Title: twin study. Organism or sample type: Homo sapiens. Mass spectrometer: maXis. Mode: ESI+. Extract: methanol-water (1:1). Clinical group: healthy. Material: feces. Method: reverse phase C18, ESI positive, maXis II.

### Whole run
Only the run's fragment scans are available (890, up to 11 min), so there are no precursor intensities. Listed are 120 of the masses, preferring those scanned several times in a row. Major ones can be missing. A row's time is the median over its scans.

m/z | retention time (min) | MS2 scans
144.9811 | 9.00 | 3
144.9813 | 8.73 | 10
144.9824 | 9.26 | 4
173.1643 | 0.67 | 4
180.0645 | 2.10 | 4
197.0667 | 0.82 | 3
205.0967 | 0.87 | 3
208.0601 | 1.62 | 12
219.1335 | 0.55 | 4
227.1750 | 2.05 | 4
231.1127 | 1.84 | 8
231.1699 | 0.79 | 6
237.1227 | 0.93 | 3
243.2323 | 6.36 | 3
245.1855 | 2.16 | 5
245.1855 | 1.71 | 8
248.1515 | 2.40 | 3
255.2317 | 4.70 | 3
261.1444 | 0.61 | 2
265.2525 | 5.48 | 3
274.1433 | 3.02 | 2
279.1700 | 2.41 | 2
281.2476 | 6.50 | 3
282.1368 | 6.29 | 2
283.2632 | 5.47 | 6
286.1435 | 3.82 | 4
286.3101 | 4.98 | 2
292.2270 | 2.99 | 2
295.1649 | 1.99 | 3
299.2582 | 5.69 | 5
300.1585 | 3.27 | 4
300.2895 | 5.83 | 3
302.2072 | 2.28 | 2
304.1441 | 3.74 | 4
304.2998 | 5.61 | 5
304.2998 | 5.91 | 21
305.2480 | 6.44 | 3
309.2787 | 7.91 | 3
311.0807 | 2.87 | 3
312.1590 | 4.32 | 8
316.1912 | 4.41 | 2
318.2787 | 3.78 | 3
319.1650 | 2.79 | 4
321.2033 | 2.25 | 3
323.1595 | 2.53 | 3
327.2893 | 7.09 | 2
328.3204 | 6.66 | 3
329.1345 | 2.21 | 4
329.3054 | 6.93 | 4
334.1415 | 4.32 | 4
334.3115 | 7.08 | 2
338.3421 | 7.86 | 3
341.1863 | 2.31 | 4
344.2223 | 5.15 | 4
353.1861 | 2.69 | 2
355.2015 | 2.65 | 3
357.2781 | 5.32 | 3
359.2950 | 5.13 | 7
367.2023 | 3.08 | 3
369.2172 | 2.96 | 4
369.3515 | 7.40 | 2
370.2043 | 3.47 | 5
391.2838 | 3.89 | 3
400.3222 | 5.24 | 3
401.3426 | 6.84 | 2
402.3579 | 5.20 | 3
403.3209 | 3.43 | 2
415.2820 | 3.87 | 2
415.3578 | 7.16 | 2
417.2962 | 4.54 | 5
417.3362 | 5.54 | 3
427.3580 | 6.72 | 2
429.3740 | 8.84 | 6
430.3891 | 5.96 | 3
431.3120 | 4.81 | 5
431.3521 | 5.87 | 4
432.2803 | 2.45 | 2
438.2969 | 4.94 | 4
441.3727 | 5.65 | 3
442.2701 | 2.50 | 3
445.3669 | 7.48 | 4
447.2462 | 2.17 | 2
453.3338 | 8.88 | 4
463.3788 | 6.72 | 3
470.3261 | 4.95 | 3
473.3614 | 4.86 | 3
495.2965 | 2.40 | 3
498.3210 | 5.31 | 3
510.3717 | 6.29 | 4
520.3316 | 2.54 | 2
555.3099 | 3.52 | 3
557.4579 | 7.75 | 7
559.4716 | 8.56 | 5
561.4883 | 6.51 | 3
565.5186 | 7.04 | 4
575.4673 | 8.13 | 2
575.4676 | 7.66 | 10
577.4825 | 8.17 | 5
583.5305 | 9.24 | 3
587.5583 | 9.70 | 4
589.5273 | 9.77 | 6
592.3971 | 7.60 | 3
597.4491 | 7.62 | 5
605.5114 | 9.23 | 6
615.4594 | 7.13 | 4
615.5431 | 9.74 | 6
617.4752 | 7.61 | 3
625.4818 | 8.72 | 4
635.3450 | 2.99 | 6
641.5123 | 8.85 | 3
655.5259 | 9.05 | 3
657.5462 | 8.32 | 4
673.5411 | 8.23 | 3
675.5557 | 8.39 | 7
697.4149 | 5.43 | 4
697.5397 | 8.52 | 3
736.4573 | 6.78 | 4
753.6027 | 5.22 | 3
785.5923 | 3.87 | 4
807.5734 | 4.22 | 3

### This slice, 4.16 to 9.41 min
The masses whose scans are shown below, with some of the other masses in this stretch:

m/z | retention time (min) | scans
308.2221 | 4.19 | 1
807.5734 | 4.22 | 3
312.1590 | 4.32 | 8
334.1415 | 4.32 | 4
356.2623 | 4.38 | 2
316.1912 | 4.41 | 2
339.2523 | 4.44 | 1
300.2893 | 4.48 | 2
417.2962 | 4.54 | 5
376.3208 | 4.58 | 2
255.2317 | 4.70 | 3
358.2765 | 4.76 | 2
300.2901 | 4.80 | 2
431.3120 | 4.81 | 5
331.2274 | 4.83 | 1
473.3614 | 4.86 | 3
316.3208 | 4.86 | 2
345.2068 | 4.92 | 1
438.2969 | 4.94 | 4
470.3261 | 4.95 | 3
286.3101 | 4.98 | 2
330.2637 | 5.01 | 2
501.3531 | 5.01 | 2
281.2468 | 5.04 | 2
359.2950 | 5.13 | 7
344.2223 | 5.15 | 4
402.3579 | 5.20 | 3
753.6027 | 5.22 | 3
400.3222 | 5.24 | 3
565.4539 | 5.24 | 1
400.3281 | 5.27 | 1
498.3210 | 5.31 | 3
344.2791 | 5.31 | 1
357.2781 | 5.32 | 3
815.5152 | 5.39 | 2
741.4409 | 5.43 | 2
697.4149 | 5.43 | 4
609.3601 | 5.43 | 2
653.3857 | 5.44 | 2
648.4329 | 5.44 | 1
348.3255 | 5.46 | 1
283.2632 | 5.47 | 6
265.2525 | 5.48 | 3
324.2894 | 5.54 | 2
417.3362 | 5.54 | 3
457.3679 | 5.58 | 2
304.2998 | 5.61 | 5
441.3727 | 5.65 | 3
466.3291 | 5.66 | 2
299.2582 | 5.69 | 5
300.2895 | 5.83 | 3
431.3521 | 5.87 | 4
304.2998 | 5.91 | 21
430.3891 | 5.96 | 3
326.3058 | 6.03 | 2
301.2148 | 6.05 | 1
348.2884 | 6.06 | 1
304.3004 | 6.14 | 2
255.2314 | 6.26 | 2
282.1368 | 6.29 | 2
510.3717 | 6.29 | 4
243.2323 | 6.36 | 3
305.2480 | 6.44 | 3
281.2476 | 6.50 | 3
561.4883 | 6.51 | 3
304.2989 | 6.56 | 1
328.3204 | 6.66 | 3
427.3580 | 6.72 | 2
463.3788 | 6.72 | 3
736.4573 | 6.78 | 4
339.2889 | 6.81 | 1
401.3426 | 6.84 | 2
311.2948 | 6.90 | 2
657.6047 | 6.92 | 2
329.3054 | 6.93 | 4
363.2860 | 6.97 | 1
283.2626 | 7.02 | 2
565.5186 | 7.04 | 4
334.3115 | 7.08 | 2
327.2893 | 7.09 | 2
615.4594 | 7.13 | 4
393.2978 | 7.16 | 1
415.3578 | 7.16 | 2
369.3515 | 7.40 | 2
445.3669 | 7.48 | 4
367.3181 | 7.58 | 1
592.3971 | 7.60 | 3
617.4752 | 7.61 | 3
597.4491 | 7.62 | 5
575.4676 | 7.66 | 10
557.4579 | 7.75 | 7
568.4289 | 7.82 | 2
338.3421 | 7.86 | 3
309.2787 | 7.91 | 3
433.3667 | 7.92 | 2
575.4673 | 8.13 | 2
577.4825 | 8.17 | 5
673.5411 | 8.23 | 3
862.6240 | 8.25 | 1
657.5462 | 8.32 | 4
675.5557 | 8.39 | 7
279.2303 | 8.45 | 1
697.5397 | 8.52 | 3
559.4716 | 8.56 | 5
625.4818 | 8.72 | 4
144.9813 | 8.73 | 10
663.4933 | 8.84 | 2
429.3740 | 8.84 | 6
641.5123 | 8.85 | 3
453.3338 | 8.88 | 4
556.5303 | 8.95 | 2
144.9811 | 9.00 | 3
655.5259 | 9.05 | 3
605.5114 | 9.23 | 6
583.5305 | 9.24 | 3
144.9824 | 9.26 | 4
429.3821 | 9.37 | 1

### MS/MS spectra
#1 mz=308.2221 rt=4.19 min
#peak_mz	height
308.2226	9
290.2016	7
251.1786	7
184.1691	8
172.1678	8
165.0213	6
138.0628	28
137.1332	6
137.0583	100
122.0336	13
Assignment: The ion is C18H30NO3+. Estimated probability 1.00. Likely class: Phenols.
Fragment ions:
137.0583: C8H9O2+ (C10H21NO lost)
184.1691: C11H22NO+ (C7H8O2 lost)
308.2226: C18H30NO3+ (precursor)

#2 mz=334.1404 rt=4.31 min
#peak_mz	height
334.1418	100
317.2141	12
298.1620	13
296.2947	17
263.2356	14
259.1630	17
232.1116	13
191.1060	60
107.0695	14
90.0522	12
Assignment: Tentative composition C19H21NNaO3+. Another ion of the same compound would help confirm this.

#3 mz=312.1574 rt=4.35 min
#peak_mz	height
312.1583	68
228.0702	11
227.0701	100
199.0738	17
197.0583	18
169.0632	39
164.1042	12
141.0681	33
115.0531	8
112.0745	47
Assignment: Tentatively Piperettine, O=C(C=CC=CC=Cc1ccc2c(c1)OCO2)N1CCCCC1 (C19H21NO3, [M+H]+). Estimated probability 0.70.
Fragment ions:
112.0745: C6H10NO+
115.0531: C9H7+ (C10H15NO3 lost)
169.0632: C12H9O+ (C7H13NO2 lost)
197.0583: C13H9O2+ (C6H13NO lost)
199.0738: C13H11O2+ (C6H11NO lost)
227.0701: C14H11O3+ (C5H11N lost)
312.1583: C19H22NO3+ (precursor)
Possible structures for C19H21NO3 [M+H]+ (probability):
Piperettine, O=C(C=CC=CC=Cc1ccc2c(c1)OCO2)N1CCCCC1, p=70%
something else, p=30%

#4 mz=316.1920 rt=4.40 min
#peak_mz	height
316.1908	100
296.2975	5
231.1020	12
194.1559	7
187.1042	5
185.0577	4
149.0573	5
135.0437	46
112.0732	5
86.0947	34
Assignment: Tentative composition C19H26NO3+.

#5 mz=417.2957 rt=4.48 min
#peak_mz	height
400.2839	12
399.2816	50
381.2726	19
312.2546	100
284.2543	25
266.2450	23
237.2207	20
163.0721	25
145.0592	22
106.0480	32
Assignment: The ion is C21H41N2O6+. A better scan would help confirm this.

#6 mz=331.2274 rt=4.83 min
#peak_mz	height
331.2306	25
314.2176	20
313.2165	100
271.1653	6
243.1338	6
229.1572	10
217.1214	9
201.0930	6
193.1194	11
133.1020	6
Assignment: C21H31O3+; most likely C21H30O3 as [M+H]+. No structure assigned. Estimated probability 0.77.
Fragment ions:
217.1214: C14H17O2+ (C7H14O lost)
229.1572: C16H21O+ (C5H10O2 lost)
313.2165: C21H29O2+ (H2O lost)
Possible structures for C21H30O3 [M+H]+ (probability):
8-Hydroxy-delta-9-THC, CCCCCc1cc(O)c2c(c1)OC(C)(C)C1CC(O)C(C)=CC21, p=14%
something else, p=86%

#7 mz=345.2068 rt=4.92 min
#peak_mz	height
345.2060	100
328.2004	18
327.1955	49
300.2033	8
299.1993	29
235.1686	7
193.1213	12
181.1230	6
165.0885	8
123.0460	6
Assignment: Tentatively 11-Nor-9-carboxy-.DELTA.9-THC, CCCCCc1cc(O)c2c(c1)OC(C)(C)C1CCC(C(=O)O)=CC21 (C21H28O4, [M+H]+). Estimated probability 0.57.
Fragment ions:
193.1213: C12H17O2+ (C9H12O2 lost)
235.1686: C15H23O2+ (C6H6O2 lost)
299.1993: C20H27O2+ (CH2O2 lost)
327.1955: C21H27O3+ (H2O lost)
345.2060: C21H29O4+ (precursor)
Possible structures for C21H28O4 [M+H]+ (probability):
11-Nor-9-carboxy-.DELTA.9-THC, CCCCCc1cc(O)c2c(c1)OC(C)(C)C1CCC(C(=O)O)=CC21, p=57%
C=C(C)C1CCC(C(=O)O)=CC1c1c(O)cc(CCCCC)cc1O, p=14%
something else, p=29%

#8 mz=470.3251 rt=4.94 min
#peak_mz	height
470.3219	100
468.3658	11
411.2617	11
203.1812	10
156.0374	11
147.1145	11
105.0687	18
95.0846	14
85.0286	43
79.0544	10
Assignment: The ion is C29H44NO4+. A better scan would help confirm this.

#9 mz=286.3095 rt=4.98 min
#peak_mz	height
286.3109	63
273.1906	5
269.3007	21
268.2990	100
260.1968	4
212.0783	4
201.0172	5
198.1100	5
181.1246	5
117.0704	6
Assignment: A weak lead: SPB 18:0;O, C18H39NO, [M+H]+. A better scan would help confirm this. Estimated probability 0.66.
Fragment ions:
268.2990: C18H38N+ (H2O lost)
286.3109: C18H40NO+ (precursor)

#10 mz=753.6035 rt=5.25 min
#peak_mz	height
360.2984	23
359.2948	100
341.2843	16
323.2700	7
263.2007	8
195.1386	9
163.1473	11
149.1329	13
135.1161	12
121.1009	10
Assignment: The ion is C48H81O6+. Estimated probability 1.00. Likely class: Steroids and steroid derivatives.
Fragment ions:
121.1009: C9H13+
135.1161: C10H15+
163.1473: C12H19+
263.2007: C17H27O2+
359.2948: C24H39O2+

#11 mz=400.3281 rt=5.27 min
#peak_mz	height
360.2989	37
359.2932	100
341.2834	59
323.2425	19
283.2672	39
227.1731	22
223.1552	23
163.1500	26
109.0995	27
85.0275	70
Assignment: Tentative composition C27H43O2+. What was isolated is the M+1 isotope of that ion.

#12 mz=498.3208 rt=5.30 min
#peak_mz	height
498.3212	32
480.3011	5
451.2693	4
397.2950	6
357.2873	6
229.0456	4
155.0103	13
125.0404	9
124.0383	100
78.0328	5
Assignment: C30H44NO5+; most likely C30H43NO5 as [M+H]+. No structure assigned. A better scan would help confirm this. Estimated probability 0.92.
Fragment ions:
78.0328: C5H4N+
124.0383: C6H6NO2+
498.3212: C30H44NO5+ (precursor)
Possible structures for C30H43NO5 [M+H]+ (probability):
CC(CCC(=O)O)C1CCC2C3C(O)CC4CC(OC(=O)c5ccncc5)CCC4(C)C3CCC12C (in silico), p=7%
CC(CCC(=O)O)C1CCC2C3C(O)CC4CC(OC(=O)c5cccnc5)CCC4(C)C3CCC12C (in silico), p=5%
something else, p=88%

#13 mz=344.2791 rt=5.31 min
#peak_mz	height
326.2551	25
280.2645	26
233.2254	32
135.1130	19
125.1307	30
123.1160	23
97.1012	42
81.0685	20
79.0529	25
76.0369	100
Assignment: The ion is C19H38NO4+. Much of the strong signal is not assigned to this ion.

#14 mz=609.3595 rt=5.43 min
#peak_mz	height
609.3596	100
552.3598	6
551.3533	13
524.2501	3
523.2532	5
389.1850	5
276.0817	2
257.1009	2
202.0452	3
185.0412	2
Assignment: C31H54NaO10+; most likely C31H54O10 as [M+Na]+. No structure assigned. A better scan would help confirm this. Estimated probability 0.88.
Fragment ions:
185.0412: C6H10NaO5+
257.1009: C12H17O6+
609.3596: C31H54NaO10+ (precursor)
Possible structures for C31H54O10 [M+Na]+ (probability):
CCCCCCCCCc1ccc(OCCOCCOCCOCCOCCOCCOCCOCC(=O)O)cc1, p=19%
CCC(C)CCC(CC)c1ccc(OCCOCCOCCOCCOCCOCCOCCOCC(=O)O)cc1, p=4%
CCC(C)(C)CC(C)(C)c1ccc(OCCOCCOCCOCCOCCOCCOCCOCC(=O)O)cc1 (in silico), p=3%
something else, p=74%

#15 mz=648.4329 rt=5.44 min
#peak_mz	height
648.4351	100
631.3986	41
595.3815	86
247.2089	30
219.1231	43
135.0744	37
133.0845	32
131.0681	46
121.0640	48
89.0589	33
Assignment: By mass alone: 89.0589 C4H9O2+. Commonly read as 89.0589 (polyethylene glycol unit), though other structures fit. No formula scored well. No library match.

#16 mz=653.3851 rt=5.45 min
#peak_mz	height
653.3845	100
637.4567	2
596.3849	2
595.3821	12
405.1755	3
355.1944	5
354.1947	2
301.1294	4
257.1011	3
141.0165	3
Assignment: Tentative composition C33H58NaO11+. Another ion of the same compound would help confirm this. Estimated probability 0.76.
Fragment ions:
257.1011: C12H17O6+
355.1944: C15H31O9+
405.1755: C18H29O10+
653.3845: C33H58NaO11+ (precursor)

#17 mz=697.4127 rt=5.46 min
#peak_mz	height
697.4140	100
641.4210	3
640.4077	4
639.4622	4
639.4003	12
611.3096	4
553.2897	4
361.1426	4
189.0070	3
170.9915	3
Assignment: No formula scored well. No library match.

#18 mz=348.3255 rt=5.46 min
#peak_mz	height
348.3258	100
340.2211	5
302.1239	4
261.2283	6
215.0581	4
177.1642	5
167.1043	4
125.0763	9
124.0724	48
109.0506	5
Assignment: Tentative composition C23H42NO+. Another ion of the same compound would help confirm this.

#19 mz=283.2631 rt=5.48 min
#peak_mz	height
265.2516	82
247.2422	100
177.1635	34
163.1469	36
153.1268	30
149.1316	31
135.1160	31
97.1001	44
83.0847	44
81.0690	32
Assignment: The ion is C18H35O2+. Estimated probability 1.00.
Fragment ions:
81.0690: C6H9+
83.0847: C6H11+
97.1001: C7H13+ (C11H22O2 lost)
135.1160: C10H15+
149.1316: C11H17+
153.1268: C10H17O+ (C8H18O lost)
247.2422: C18H31+ (2 H2O lost)
265.2516: C18H33O+ (H2O lost)

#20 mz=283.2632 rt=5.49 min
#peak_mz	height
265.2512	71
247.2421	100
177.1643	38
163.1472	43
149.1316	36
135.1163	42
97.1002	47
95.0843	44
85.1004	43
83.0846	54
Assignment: The ion is C18H35O2+. Estimated probability 1.00.
Fragment ions:
83.0846: C6H11+
85.1004: C6H13+ (C12H22O2 lost)
95.0843: C7H11+ (C11H24O2 lost)
97.1002: C7H13+ (C11H22O2 lost)
135.1163: C10H15+
149.1316: C11H17+
247.2421: C18H31+ (2 H2O lost)
265.2512: C18H33O+ (H2O lost)

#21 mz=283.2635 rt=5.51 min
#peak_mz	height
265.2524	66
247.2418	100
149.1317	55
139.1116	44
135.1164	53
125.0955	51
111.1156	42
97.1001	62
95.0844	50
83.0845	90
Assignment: The ion is C18H35O2+. Estimated probability 1.00.
Fragment ions:
83.0845: C6H11+
95.0844: C7H11+ (C11H24O2 lost)
97.1001: C7H13+ (C11H22O2 lost)
111.1156: C8H15+ (C10H20O2 lost)
125.0955: C8H13O+ (C10H22O lost)
135.1164: C10H15+
139.1116: C9H15O+ (C9H20O lost)
149.1317: C11H17+
247.2418: C18H31+ (2 H2O lost)
265.2524: C18H33O+ (H2O lost)

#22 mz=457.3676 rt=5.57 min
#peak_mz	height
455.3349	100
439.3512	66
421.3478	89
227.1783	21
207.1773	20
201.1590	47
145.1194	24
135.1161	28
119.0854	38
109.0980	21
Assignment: The ion is C30H49O3+. Much of the strong signal is not assigned to this ion.

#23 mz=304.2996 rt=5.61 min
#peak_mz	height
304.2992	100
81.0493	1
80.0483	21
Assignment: The ion is C21H38N+. Estimated probability 1.00.
Fragment ions:
80.0483: C5H6N+
304.2992: C21H38N+ (precursor)

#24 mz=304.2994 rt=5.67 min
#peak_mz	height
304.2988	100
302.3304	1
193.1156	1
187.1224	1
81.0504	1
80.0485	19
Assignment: The ion is C21H38N+. Estimated probability 1.00. Likely class: Pyridines and derivatives.
Fragment ions:
80.0485: C5H6N+
304.2988: C21H38N+ (precursor)

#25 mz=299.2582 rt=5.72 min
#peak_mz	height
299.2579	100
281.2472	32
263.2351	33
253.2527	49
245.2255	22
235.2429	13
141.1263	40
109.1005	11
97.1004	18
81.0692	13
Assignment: The ion is C18H35O3+. Estimated probability 1.00.
Fragment ions:
81.0692: C6H9+
97.1004: C7H13+
109.1005: C8H13+ (C10H22O3 lost)
141.1263: C9H17O+ (C9H18O2 lost)
245.2255: C18H29+ (3 H2O lost)
253.2527: C17H33O+ (CH2O2 lost)
263.2351: C18H31O+ (2 H2O lost)
281.2472: C18H33O2+ (H2O lost)
299.2579: C18H35O3+ (precursor)

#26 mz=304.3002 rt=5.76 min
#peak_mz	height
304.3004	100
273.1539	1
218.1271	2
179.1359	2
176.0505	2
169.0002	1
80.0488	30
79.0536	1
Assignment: The ion is C21H38N+. Estimated probability 1.00. Likely class: Pyridines and derivatives.
Fragment ions:
79.0536: C6H7+
80.0488: C5H6N+
304.3004: C21H38N+ (precursor)

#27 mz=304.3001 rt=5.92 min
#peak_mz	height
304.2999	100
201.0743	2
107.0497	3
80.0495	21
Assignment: The ion is C21H38N+. Estimated probability 1.00.
Fragment ions:
80.0495: C5H6N+
304.2999: C21H38N+ (precursor)

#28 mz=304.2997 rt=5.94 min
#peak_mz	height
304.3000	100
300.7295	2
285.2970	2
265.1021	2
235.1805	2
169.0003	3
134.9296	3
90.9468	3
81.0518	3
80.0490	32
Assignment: The ion is C21H38N+. Estimated probability 1.00. Likely class: Pyridines and derivatives.
Fragment ions:
80.0490: C5H6N+
304.3000: C21H38N+ (precursor)

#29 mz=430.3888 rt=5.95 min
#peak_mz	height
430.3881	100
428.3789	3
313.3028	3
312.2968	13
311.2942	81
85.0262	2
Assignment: Tentatively bis(2-hydroxyethyl)-methyl-(2-octadecanoyloxyethyl)azanium, CCCCCCCCCCCCCCCCCC(=O)OCC[N+](C)(CCO)CCO or a related isomer (C25H52NO4, [M]+). Estimated probability 0.62.
Fragment ions:
311.2942: C20H39O2+ (C5H13NO2 lost)
430.3881: C25H52NO4+ (precursor)

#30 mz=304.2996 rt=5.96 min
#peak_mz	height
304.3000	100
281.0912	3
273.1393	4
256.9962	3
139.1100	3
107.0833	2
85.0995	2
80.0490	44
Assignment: The ion is C21H38N+. Estimated probability 1.00. Likely class: Pyridines and derivatives.
Fragment ions:
80.0490: C5H6N+
304.3000: C21H38N+ (precursor)

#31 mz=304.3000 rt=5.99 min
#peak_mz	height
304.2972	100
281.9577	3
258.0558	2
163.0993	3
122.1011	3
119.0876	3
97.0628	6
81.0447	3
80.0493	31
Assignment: The ion is C21H38N+. Estimated probability 0.99. Likely class: Pyridines and derivatives.
Fragment ions:
80.0493: C5H6N+
304.2972: C21H38N+ (precursor)

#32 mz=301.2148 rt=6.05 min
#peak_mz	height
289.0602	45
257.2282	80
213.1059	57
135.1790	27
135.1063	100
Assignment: Tentative composition C18H30NaO2+. Another ion of the same compound would help confirm this. Much of the strong signal is not assigned to this ion.

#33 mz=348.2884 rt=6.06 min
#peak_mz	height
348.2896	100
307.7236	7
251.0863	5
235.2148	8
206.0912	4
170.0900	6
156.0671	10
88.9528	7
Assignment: Tentative composition C22H38NO2+. A better scan would help confirm this.

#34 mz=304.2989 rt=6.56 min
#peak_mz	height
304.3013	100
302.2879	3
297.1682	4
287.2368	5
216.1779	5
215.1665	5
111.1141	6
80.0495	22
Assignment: By mass alone: 80.0495 C5H6N+. Ranked ion formulas (unconfirmed): C21H38N+, score 0.21. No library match.

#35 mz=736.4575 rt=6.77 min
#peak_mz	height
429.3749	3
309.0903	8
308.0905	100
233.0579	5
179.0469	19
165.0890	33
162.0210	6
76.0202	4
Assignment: C39H66N3O8S+; most likely C39H65N3O8S as [M+H]+. No structure assigned. Estimated probability 0.93.
Fragment ions:
162.0210: C5H8NO3S+
165.0890: C8H11N3O+•

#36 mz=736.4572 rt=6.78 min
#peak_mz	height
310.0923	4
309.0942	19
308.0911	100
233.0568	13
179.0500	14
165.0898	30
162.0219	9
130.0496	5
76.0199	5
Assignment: The ion is C39H66N3O8S+. Estimated probability 0.90.
Fragment ions:
130.0496: C5H8NO3+
162.0219: C5H8NO3S+
165.0898: C10H13O2+
179.0500: C8H9N3S+•

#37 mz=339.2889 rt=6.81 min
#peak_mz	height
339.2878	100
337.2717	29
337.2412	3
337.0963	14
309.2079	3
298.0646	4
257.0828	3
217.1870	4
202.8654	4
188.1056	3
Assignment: Tentative composition C21H39O3+.

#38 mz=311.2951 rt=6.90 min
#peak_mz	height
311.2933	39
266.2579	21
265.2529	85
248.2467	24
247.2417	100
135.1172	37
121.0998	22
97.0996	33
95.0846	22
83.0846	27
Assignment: C20H39O2+; most likely C20H38O2 as [M+H]+. No structure assigned. Estimated probability 0.97. Likely class: Fatty Acyls.
Fragment ions:
83.0846: C6H11+
95.0846: C7H11+
121.0998: C9H13+
135.1172: C10H15+
247.2417: C18H31+
311.2933: C20H39O2+ (precursor)

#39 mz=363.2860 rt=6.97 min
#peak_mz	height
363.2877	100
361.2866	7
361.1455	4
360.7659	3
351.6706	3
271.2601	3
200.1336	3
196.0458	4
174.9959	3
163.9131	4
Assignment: Tentative composition C21H40NaO3+. Another ion of the same compound would help confirm this.

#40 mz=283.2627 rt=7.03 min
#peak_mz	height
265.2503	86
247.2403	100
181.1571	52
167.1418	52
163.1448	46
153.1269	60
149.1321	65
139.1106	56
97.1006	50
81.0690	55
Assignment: The ion is C18H35O2+. Estimated probability 1.00.
Fragment ions:
81.0690: C6H9+
97.1006: C7H13+ (C11H22O2 lost)
139.1106: C9H15O+ (C9H20O lost)
149.1321: C11H17+
153.1269: C10H17O+ (C8H18O lost)
167.1418: C11H19O+ (C7H16O lost)
181.1571: C12H21O+ (C6H14O lost)
247.2403: C18H31+ (2 H2O lost)
265.2503: C18H33O+ (H2O lost)

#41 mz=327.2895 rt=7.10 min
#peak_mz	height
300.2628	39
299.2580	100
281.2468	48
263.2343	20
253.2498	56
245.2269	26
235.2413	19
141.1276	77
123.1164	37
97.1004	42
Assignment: C20H39O3+; most likely C20H38O3 as [M+H]+. No structure assigned. Estimated probability 0.95.
Fragment ions:
97.1004: C7H13+
123.1164: C9H15+
141.1276: C9H17O+ (C11H22O2 lost)
235.2413: C17H31+ (C3H8O3 lost)
281.2468: C18H33O2+ (C2H6O lost)
299.2580: C18H35O3+ (C2H4 lost)
Possible structures for C20H38O3 [M+H]+ (probability):
ethyl 10-oxooctadecanoate, CCCCCCCCC(=O)CCCCCCCCC(=O)OCC, p=25%
something else, p=75%

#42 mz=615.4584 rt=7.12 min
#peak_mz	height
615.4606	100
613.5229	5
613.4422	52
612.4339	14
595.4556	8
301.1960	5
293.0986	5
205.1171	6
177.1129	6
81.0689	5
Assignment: Tentative composition C36H64NaO6+.

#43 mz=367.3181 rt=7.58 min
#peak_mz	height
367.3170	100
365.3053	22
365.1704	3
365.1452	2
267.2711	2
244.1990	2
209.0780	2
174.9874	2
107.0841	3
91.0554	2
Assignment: The ion is C21H44NaO3+. Another ion of the same compound would help confirm this.

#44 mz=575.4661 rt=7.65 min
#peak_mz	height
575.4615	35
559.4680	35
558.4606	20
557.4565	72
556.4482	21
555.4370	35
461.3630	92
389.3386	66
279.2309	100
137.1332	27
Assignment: Tentative composition C36H63O5+. Estimated probability 0.80.
Fragment ions:
279.2309: C18H31O2+
389.3386: C26H45O2+ (C10H18O3 lost)
461.3630: C29H49O4+ (C7H14O lost)
556.4482: C36H60O4+•
557.4565: C36H61O4+ (H2O lost)

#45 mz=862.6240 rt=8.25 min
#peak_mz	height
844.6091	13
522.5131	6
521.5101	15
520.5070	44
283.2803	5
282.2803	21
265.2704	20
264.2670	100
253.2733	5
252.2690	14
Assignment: C46H88NO13+; most likely C46H87NO13 as [M+H]+. No structure assigned. Estimated probability 0.92. Likely class: Sphingolipids. A better scan would help confirm this.
Fragment ions:
264.2670: C18H34N+
520.5070: C34H66NO2+
844.6091: C46H86NO12+ (H2O lost)

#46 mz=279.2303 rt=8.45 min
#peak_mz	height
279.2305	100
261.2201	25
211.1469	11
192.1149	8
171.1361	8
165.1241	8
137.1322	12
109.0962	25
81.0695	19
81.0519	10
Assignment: Tentative composition C18H31O2+.

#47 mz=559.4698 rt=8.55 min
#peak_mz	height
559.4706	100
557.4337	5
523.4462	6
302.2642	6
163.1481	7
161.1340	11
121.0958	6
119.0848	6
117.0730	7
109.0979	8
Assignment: Tentative composition C36H63O4+. A better scan would help confirm this.

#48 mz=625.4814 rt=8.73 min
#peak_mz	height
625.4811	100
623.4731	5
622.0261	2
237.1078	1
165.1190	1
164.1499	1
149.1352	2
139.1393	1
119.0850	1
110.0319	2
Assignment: By mass alone: 119.0850 C9H11+. No formula scored well. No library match.

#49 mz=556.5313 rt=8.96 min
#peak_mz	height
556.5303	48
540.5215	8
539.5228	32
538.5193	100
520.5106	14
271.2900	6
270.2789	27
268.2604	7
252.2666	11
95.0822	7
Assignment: C34H70NO4+; most likely C34H69NO4 as [M+H]+. No structure assigned. Estimated probability 0.94. Likely class: Sphingolipids.
Fragment ions:
252.2666: C17H34N+
270.2789: C17H36NO+
538.5193: C34H68NO3+ (H2O lost)
556.5303: C34H70NO4+ (precursor)

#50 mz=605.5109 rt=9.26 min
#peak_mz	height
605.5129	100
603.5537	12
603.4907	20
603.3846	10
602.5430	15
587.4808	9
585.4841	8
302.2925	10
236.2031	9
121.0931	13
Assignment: No formula scored well. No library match.

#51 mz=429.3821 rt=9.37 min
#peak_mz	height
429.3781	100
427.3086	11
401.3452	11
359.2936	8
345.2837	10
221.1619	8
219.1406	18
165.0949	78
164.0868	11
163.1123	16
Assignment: No formula scored well. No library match.

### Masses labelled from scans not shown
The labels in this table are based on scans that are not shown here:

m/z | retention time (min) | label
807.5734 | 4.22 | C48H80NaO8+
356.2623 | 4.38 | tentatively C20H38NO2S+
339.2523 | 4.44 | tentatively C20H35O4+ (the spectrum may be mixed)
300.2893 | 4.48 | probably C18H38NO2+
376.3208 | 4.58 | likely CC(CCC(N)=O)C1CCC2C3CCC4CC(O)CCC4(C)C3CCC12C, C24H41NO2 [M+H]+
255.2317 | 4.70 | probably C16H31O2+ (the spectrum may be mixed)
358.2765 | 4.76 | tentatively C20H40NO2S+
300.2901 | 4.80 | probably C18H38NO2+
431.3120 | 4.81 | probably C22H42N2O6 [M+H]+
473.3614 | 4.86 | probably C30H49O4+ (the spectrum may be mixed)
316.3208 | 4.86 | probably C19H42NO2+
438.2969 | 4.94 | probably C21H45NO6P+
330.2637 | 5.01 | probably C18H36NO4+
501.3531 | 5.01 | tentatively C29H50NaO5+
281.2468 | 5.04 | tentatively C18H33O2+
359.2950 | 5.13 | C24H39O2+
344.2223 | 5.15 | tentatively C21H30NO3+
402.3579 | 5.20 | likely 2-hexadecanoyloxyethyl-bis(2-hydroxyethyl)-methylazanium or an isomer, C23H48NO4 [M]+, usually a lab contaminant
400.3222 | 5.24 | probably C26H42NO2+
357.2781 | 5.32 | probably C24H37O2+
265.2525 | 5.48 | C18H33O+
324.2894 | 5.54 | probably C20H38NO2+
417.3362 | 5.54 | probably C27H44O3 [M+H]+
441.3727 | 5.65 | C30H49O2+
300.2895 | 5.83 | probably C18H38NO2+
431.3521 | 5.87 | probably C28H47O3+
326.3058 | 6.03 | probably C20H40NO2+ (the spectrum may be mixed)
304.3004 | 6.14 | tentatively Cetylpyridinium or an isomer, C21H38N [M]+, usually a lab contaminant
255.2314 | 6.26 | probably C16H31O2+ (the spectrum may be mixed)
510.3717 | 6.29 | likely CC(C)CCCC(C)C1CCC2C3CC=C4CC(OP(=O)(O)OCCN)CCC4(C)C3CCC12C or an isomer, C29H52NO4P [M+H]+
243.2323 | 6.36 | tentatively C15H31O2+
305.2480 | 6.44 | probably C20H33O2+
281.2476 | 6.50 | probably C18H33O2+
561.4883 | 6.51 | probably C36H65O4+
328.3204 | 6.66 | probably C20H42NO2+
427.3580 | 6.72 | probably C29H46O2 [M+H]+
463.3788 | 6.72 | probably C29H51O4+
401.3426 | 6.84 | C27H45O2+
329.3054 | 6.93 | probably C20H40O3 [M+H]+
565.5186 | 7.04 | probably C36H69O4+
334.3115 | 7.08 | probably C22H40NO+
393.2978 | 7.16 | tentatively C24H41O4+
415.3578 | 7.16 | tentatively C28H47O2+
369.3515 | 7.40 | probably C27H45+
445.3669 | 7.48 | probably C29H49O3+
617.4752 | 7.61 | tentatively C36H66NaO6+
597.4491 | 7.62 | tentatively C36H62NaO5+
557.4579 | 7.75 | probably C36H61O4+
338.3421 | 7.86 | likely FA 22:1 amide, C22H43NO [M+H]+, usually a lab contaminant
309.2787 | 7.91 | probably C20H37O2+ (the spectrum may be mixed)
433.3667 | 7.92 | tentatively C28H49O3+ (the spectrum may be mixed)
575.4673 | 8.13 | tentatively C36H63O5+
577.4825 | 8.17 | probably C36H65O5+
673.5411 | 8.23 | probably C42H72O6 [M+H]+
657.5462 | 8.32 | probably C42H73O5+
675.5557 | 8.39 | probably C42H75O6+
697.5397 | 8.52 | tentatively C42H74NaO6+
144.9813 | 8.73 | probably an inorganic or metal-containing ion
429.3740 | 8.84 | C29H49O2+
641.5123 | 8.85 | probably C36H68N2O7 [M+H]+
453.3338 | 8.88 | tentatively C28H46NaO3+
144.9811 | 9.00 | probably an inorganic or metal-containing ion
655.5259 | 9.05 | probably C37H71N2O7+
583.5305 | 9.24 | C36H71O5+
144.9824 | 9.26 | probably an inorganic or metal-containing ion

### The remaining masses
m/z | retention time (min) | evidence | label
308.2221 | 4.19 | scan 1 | C18H30NO3+
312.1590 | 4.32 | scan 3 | tentatively Piperettine, C19H21NO3 [M+H]+
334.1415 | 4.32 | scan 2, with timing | probably [M+Na]+ of the molecule that gives 312.1590 (tentatively Piperettine)
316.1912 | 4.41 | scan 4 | tentatively C19H26NO3+
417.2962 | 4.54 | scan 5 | probably C21H41N2O6+
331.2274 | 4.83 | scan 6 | probably C21H30O3 [M+H]+
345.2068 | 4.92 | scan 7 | tentatively 11-Nor-9-carboxy-.DELTA.9-THC, C21H28O4 [M+H]+
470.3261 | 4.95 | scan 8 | probably C29H44NO4+
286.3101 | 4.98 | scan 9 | tentatively SPB 18:0;O, C18H39NO [M+H]+
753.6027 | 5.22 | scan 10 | C48H81O6+
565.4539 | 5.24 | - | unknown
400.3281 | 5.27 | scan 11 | perhaps an isotope peak of C27H43O2+
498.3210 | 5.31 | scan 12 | probably C30H43NO5 [M+H]+
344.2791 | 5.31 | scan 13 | probably C19H38NO4+ (the spectrum may be mixed)
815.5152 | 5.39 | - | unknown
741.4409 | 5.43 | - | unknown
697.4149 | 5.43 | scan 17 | unknown
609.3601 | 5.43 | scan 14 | probably C31H54O10 [M+Na]+
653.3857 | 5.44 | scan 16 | tentatively C33H58NaO11+
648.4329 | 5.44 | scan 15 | unknown
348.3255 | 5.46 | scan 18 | tentatively C23H42NO+
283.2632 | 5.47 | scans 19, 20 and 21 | C18H35O2+
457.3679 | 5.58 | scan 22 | probably C30H49O3+ (the spectrum may be mixed)
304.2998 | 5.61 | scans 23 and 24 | C21H38N+
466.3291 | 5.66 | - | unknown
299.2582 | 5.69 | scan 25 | C18H35O3+
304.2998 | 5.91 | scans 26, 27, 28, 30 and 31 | C21H38N+
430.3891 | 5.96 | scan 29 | tentatively bis(2-hydroxyethyl)-methyl-(2-octadecanoyloxyethyl)azanium or an isomer, C25H52NO4 [M]+, usually a lab contaminant
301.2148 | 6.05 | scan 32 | tentatively C18H30NaO2+ (the spectrum may be mixed)
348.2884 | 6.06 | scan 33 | tentatively C22H38NO2+
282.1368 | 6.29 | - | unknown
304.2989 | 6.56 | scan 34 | unknown
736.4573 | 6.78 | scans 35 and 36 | probably C39H65N3O8S [M+H]+
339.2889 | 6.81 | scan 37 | tentatively C21H39O3+
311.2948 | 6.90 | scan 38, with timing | probably [M+H-H2O]+ of the molecule that gives 329.3054 (C20H40O3)
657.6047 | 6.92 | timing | probably [2M+H]+ of the molecule that gives 329.3054 (C20H40O3)
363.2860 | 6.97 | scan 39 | tentatively C21H40NaO3+
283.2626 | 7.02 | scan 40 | C18H35O2+
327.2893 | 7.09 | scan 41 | probably C20H38O3 [M+H]+
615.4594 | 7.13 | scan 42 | tentatively C36H64NaO6+
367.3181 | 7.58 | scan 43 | probably C21H44NaO3+
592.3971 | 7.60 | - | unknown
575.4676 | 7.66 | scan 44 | tentatively C36H63O5+
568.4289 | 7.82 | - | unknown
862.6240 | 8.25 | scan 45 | probably C46H87NO13 [M+H]+
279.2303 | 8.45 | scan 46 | tentatively C18H31O2+
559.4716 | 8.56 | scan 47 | tentatively C36H63O4+
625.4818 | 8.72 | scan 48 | unknown
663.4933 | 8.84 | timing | probably [M+Na]+ of the molecule that gives 641.5123 (C36H68N2O7)
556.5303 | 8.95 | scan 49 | probably C34H69NO4 [M+H]+
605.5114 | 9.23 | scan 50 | unknown
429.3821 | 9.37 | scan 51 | unknown

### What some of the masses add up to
- At 4.32 min, 2 masses probably come from one molecule, tentatively Piperettine (C19H21NO3): 312.1590 [M+H]+ and 334.1415 [M+Na]+.
- At 6.93 min, 3 masses probably come from one molecule, C20H40O3: 329.3054 [M+H]+, 311.2948 [M+H-H2O]+ and 657.6047 [2M+H]+.
- At 8.85 min, 2 masses probably come from one molecule, C36H68N2O7: 641.5123 [M+H]+ and 663.4933 [M+Na]+.